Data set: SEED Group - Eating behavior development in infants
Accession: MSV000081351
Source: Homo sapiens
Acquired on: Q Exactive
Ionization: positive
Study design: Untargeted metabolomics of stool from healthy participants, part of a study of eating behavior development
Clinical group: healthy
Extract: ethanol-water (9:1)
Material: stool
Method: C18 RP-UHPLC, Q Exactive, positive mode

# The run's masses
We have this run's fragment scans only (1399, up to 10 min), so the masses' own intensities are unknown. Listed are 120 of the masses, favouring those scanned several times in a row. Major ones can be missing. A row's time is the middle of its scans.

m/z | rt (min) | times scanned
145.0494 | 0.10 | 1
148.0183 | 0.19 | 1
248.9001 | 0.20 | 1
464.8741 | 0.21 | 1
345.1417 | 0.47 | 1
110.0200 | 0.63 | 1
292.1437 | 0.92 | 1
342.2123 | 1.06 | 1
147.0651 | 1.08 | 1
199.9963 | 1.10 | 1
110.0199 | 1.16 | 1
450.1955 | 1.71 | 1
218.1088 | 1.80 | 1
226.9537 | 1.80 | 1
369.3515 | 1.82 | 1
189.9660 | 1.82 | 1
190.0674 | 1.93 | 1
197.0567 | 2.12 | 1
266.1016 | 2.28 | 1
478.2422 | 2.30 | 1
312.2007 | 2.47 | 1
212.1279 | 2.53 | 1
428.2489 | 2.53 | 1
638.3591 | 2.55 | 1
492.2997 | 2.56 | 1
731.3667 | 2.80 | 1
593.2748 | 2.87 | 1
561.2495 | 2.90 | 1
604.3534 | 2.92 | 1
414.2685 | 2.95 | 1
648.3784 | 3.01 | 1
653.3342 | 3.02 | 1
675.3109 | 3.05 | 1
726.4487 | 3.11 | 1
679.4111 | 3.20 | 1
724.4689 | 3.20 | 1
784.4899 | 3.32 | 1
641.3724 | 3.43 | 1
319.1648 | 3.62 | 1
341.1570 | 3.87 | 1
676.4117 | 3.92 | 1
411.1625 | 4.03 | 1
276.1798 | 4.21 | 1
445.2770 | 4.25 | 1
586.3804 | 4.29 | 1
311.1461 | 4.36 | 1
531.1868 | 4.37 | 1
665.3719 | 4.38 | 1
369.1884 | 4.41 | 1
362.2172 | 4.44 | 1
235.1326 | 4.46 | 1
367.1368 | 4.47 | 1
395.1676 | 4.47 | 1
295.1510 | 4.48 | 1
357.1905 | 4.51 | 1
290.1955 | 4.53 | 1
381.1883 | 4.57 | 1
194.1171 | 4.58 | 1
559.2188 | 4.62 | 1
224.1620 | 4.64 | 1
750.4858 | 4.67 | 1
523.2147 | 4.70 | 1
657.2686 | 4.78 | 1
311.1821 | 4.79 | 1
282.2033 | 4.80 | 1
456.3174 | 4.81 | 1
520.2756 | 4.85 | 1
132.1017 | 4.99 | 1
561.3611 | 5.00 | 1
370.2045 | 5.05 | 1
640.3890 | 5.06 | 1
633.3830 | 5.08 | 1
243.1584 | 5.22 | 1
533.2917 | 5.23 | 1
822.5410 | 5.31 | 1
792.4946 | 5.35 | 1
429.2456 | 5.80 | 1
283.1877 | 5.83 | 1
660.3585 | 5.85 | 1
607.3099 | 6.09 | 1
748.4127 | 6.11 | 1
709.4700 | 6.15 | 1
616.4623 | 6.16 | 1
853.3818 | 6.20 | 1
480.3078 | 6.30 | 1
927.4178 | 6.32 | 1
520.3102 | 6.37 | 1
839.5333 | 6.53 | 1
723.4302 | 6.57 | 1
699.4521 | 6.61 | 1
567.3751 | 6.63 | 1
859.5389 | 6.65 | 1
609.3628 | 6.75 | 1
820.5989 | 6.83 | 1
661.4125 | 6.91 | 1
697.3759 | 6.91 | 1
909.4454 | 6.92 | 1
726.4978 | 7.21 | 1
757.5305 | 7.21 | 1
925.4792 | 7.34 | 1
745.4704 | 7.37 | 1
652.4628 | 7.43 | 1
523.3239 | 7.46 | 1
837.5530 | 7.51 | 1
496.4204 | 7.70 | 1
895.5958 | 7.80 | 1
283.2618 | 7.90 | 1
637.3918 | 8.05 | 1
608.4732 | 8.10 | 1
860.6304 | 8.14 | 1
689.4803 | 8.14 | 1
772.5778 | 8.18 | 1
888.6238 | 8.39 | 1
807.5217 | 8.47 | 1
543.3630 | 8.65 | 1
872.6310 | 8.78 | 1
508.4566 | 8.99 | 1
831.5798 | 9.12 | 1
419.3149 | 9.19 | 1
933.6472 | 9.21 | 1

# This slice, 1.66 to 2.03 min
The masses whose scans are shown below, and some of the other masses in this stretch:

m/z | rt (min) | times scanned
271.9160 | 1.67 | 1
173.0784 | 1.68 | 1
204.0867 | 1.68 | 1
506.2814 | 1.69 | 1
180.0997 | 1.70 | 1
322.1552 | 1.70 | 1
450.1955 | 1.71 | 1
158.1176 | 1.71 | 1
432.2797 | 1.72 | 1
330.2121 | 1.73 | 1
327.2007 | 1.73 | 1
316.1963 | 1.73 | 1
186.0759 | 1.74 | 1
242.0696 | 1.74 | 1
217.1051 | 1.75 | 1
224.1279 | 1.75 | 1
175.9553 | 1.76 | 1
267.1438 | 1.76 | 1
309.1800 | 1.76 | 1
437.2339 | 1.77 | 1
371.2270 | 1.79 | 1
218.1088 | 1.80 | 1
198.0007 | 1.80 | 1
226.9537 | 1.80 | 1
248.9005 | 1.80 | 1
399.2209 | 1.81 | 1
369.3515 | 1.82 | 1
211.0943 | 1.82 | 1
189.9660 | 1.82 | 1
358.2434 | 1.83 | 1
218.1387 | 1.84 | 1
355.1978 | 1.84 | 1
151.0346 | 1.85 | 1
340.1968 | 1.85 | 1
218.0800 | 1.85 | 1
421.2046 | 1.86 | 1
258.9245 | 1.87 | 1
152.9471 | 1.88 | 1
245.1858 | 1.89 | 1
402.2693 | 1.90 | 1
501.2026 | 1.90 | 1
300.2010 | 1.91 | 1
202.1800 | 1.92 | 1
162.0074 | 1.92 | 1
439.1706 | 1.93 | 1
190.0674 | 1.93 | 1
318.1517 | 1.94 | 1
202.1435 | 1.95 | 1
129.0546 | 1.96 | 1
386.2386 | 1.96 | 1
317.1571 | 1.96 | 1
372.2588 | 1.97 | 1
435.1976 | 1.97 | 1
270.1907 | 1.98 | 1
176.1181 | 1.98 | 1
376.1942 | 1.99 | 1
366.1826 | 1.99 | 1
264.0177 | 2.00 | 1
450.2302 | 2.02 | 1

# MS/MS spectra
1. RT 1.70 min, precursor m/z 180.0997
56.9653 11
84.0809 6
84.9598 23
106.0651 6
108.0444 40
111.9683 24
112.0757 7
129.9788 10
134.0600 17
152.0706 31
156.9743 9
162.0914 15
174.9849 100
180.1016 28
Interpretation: Ion formula probably C8H15NNaO2+. Another ion of the same compound would help confirm this. Some main peaks are unassigned, so the spectrum may be mixed.

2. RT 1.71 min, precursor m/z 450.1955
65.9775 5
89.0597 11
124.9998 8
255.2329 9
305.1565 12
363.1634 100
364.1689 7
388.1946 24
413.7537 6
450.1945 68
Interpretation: Ion formula probably C18H29N5NaO7+. Another ion of the same compound would help confirm this. Estimated probability 0.63.

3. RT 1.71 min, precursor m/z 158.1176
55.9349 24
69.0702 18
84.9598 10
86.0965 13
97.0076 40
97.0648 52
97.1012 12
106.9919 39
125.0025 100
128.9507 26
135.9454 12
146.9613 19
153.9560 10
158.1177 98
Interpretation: The ion is C8H16NO2+. A better scan would help confirm this. Some main peaks are unassigned, so the spectrum may be mixed.

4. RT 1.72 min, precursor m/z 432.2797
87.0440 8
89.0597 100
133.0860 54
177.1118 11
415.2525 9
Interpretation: [M+NH4]+ of C18H38O10, probably Nonaethylene glycol, OCCOCCOCCOCCOCCOCCOCCOCCOCCO. Estimated probability 0.87.
Structure candidates for C18H38O10 [M+NH4]+, most likely first: Nonaethylene glycol, OCCOCCOCCOCCOCCOCCOCCOCCOCCO, p=87% | not listed, p=13%

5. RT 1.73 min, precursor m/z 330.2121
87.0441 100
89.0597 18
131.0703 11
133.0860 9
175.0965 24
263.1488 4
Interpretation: C13H32NO8+; most likely C13H28O8 as [M+NH4]+. No structure assigned. Estimated probability 0.80. Likely class: Organooxygen compounds.
Structure candidates for C13H28O8 [M+NH4]+, most likely first: OCCOCCOCCOCCOCCOCC(O)CO, p=6% | COC(O)COCCOCCOCCOCCOCCO, p=5% | not listed, p=89%

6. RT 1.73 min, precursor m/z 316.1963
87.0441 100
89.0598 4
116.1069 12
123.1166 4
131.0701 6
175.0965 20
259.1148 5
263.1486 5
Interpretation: Ion formula probably C12H30NO8+. Another ion of the same compound would help confirm this. Estimated probability 0.83.

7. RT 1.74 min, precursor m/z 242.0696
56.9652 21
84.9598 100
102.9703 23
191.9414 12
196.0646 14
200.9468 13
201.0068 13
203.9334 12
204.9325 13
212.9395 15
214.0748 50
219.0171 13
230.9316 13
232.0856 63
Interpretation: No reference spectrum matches. Formula: undetermined. Mass differences fit CO to 214.0748, CH2O2 to 196.0646.

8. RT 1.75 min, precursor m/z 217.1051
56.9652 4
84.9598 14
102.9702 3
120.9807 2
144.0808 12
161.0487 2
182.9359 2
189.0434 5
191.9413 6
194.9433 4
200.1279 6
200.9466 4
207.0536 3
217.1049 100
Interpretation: Likely inorganic or metal-containing ion. A better scan would help confirm this. Estimated probability 0.78.

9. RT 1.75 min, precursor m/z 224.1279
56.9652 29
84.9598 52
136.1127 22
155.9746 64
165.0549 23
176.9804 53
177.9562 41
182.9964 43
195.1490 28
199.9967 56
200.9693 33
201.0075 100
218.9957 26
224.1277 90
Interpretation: The ion is C12H18NO3+. A better scan would help confirm this. Some main peaks are unassigned, so the spectrum may be mixed.

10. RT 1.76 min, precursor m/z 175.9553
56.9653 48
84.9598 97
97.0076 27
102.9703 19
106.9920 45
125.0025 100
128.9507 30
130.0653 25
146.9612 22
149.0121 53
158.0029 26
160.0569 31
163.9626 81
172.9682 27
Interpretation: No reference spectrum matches. Formula: undetermined.

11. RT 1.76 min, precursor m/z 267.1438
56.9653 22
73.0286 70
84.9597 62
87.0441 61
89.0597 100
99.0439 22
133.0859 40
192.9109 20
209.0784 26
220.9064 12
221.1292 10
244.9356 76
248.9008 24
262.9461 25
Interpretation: C11H23O7+; most likely C11H22O7 as [M+H]+. No structure assigned. Estimated probability 0.83.
Structure candidates for C11H22O7 [M+H]+, most likely first: O=COCCOCCOCCOCCOCCO (in silico), p=16% | not listed, p=84%

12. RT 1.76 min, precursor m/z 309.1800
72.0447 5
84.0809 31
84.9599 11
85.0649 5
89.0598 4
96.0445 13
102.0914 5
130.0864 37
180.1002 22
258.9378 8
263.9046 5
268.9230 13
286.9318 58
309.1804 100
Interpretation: Ion formula probably C16H25N2O4+. The call may need more than this one scan.

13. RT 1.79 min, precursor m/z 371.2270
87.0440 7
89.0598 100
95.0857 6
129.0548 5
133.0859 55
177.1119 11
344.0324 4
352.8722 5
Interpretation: [M+H]+ of C16H34O9, probably Octaethylene glycol, OCCOCCOCCOCCOCCOCCOCCOCCO. Estimated probability 0.89. Likely class: Organooxygen compounds.
Structure candidates for C16H34O9 [M+H]+, most likely first: Octaethylene glycol, OCCOCCOCCOCCOCCOCCOCCOCCO, p=89% | not listed, p=11%

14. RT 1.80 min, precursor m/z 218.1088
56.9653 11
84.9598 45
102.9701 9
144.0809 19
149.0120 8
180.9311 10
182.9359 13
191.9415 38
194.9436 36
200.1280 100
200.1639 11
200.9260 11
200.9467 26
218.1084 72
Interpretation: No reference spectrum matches. Formula: undetermined.

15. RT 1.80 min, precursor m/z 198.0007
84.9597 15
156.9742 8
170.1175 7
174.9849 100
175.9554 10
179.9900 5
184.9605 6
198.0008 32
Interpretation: Reads as calcium adduct ion (CaC5H8N3OS+). Estimated probability 0.62.

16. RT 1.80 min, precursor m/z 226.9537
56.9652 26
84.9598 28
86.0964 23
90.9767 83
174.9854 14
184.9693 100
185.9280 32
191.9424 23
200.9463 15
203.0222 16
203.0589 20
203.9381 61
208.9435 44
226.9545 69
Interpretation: Likely salt cluster ion. Estimated probability 0.80.

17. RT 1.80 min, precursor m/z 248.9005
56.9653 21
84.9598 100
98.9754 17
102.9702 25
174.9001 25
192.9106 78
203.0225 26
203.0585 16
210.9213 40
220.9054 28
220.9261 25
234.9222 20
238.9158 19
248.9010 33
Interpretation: Likely inorganic or metal-containing ion. Estimated probability 0.65.

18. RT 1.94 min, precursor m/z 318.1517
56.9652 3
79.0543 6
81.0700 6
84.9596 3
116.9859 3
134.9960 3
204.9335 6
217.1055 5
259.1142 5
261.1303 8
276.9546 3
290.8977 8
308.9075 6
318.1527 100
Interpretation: Ion formula probably C18H24NO2S+. A better scan would help confirm this.

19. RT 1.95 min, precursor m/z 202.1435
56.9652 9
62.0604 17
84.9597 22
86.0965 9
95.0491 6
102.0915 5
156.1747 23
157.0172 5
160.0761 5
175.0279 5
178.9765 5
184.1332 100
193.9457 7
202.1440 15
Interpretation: Ion formula probably C10H20NO3+. Estimated probability 0.88.

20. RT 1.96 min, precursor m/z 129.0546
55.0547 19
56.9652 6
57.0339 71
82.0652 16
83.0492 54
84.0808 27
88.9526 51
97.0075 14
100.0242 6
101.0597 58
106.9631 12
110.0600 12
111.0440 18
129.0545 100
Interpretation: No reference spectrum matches. Formula: undetermined. Mass differences fit H2O to 111.0440, CO to 101.0597, CH2O2 to 83.0492, C2H2O3 to 55.0547. Small ions: 111.0440 C6H7O2+, 101.0597 C5H9O2+, 83.0492 C5H7O+, 57.0339 C3H5O+, 55.0547 C4H7+.

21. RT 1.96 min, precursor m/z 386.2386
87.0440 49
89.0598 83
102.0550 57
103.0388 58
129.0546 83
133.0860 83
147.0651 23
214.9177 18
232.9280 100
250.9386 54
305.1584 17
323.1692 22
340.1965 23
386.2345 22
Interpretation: The ion is C16H36NO9+. A better scan would help confirm this. Estimated probability 0.94.

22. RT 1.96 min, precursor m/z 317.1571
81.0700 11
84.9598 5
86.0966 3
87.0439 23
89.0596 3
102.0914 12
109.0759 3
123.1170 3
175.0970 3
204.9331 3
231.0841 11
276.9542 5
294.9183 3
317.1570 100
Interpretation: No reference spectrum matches. Formula: undetermined. Small ions: 109.0759 C6H9N2+, 102.0914 C5H12NO+, 87.0439 C4H7O2+, 86.0966 C5H12N+, 81.0700 C6H9+.

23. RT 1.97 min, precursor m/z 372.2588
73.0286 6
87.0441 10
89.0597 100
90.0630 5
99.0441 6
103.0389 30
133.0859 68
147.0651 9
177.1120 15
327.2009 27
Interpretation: C16H38NO8+; most likely C16H34O8 as [M+NH4]+. No structure assigned. Estimated probability 0.83.
Structure candidates for C16H34O8 [M+NH4]+, most likely first: CCOCCOCCOCCOCCOCCOCCOCCO, p=13% | not listed, p=87%

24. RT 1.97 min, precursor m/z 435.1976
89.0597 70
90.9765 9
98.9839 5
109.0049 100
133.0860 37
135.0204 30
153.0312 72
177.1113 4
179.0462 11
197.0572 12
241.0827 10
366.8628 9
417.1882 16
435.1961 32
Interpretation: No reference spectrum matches. Candidate ion formulas, none certain: C16H36O11P+, score 0.56; C21H32NaO8+, score 0.16. The first would be C16H35O11P as [M+H]+. Mass differences fit H2O to 417.1882. Small ions: 89.0597 C4H9O2+. Possible markers: 89.0597 (polyethylene glycol unit).

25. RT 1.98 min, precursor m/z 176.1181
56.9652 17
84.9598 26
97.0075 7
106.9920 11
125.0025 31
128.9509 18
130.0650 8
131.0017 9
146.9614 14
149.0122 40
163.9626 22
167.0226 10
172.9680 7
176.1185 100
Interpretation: The ion is C10H14N3+. A better scan would help confirm this. Some main peaks are unassigned, so the spectrum may be mixed.

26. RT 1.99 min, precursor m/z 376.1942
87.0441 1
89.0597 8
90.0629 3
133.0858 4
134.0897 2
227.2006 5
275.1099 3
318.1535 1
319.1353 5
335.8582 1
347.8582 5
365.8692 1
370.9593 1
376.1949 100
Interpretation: C15H31NNaO8+; most likely C15H31NO8 as [M+Na]+. No structure assigned. Another ion of the same compound would help confirm this. Estimated probability 0.90.

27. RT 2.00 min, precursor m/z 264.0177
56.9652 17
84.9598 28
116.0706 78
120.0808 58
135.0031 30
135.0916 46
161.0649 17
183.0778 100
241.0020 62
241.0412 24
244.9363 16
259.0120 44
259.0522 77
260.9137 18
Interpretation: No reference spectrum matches. Formula: undetermined.

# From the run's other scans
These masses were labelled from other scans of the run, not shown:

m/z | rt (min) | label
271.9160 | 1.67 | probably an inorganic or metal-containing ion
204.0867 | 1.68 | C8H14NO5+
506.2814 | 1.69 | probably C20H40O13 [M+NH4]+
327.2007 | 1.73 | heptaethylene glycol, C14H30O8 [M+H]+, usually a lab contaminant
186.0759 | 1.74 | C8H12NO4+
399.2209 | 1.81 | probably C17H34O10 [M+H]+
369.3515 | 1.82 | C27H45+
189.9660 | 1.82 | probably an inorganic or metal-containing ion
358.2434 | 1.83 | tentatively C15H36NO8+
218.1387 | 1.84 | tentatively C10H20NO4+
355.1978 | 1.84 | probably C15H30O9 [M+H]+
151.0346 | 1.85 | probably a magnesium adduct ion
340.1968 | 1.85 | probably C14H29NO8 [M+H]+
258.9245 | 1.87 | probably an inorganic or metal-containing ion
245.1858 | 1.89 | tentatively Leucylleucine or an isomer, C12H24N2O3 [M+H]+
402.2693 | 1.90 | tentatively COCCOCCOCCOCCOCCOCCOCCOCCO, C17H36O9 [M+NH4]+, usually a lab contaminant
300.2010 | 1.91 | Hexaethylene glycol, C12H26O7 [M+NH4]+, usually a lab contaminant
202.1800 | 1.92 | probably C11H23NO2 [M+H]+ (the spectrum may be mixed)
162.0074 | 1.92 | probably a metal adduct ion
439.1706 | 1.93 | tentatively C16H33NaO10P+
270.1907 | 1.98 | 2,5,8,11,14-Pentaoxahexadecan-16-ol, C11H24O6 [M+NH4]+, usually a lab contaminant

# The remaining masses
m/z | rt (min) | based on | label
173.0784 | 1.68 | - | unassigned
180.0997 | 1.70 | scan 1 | tentatively C8H15NNaO2+ (the spectrum may be mixed)
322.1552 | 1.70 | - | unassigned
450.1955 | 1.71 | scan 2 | tentatively C18H29N5NaO7+
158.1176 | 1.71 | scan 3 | probably C8H16NO2+ (the spectrum may be mixed)
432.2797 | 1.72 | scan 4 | likely Nonaethylene glycol, C18H38O10 [M+NH4]+, usually a lab contaminant
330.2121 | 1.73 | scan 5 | probably C13H28O8 [M+NH4]+
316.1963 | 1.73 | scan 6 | tentatively C12H30NO8+
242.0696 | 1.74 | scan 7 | unassigned
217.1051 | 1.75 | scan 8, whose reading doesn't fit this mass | unassigned
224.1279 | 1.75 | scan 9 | probably C12H18NO3+ (the spectrum may be mixed)
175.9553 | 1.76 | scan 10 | unassigned
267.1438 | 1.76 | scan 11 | probably C11H22O7 [M+H]+
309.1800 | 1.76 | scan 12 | tentatively C16H25N2O4+
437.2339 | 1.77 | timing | probably [M+Na]+ of the molecule that gives 432.2797 (likely Nonaethylene glycol), usually a lab contaminant
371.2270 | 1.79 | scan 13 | likely Octaethylene glycol, C16H34O9 [M+H]+, usually a lab contaminant
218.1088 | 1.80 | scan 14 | unassigned
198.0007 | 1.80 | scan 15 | probably a calcium adduct ion
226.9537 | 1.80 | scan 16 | probably a salt cluster ion
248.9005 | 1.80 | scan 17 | probably an inorganic or metal-containing ion
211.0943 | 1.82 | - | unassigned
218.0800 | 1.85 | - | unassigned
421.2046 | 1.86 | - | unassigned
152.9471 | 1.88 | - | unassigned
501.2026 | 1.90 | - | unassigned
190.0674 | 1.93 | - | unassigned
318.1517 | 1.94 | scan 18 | tentatively C18H24NO2S+
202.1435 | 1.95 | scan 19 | tentatively C10H20NO3+
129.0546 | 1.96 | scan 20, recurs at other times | unassigned (perhaps background, or a peak's tail)
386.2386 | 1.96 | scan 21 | probably C16H36NO9+
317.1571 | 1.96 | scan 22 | unassigned
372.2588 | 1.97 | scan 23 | probably C16H34O8 [M+NH4]+
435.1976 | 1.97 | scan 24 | unassigned
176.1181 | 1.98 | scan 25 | probably C10H14N3+ (the spectrum may be mixed)
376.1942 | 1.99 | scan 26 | probably C15H31NO8 [M+Na]+
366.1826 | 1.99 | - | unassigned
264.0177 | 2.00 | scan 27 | unassigned
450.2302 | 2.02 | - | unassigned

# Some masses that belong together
- At 1.72 min, 2 masses probably come from one molecule, likely Nonaethylene glycol (C18H38O10), usually a lab contaminant: 432.2797 [M+NH4]+ and 437.2339 [M+Na]+.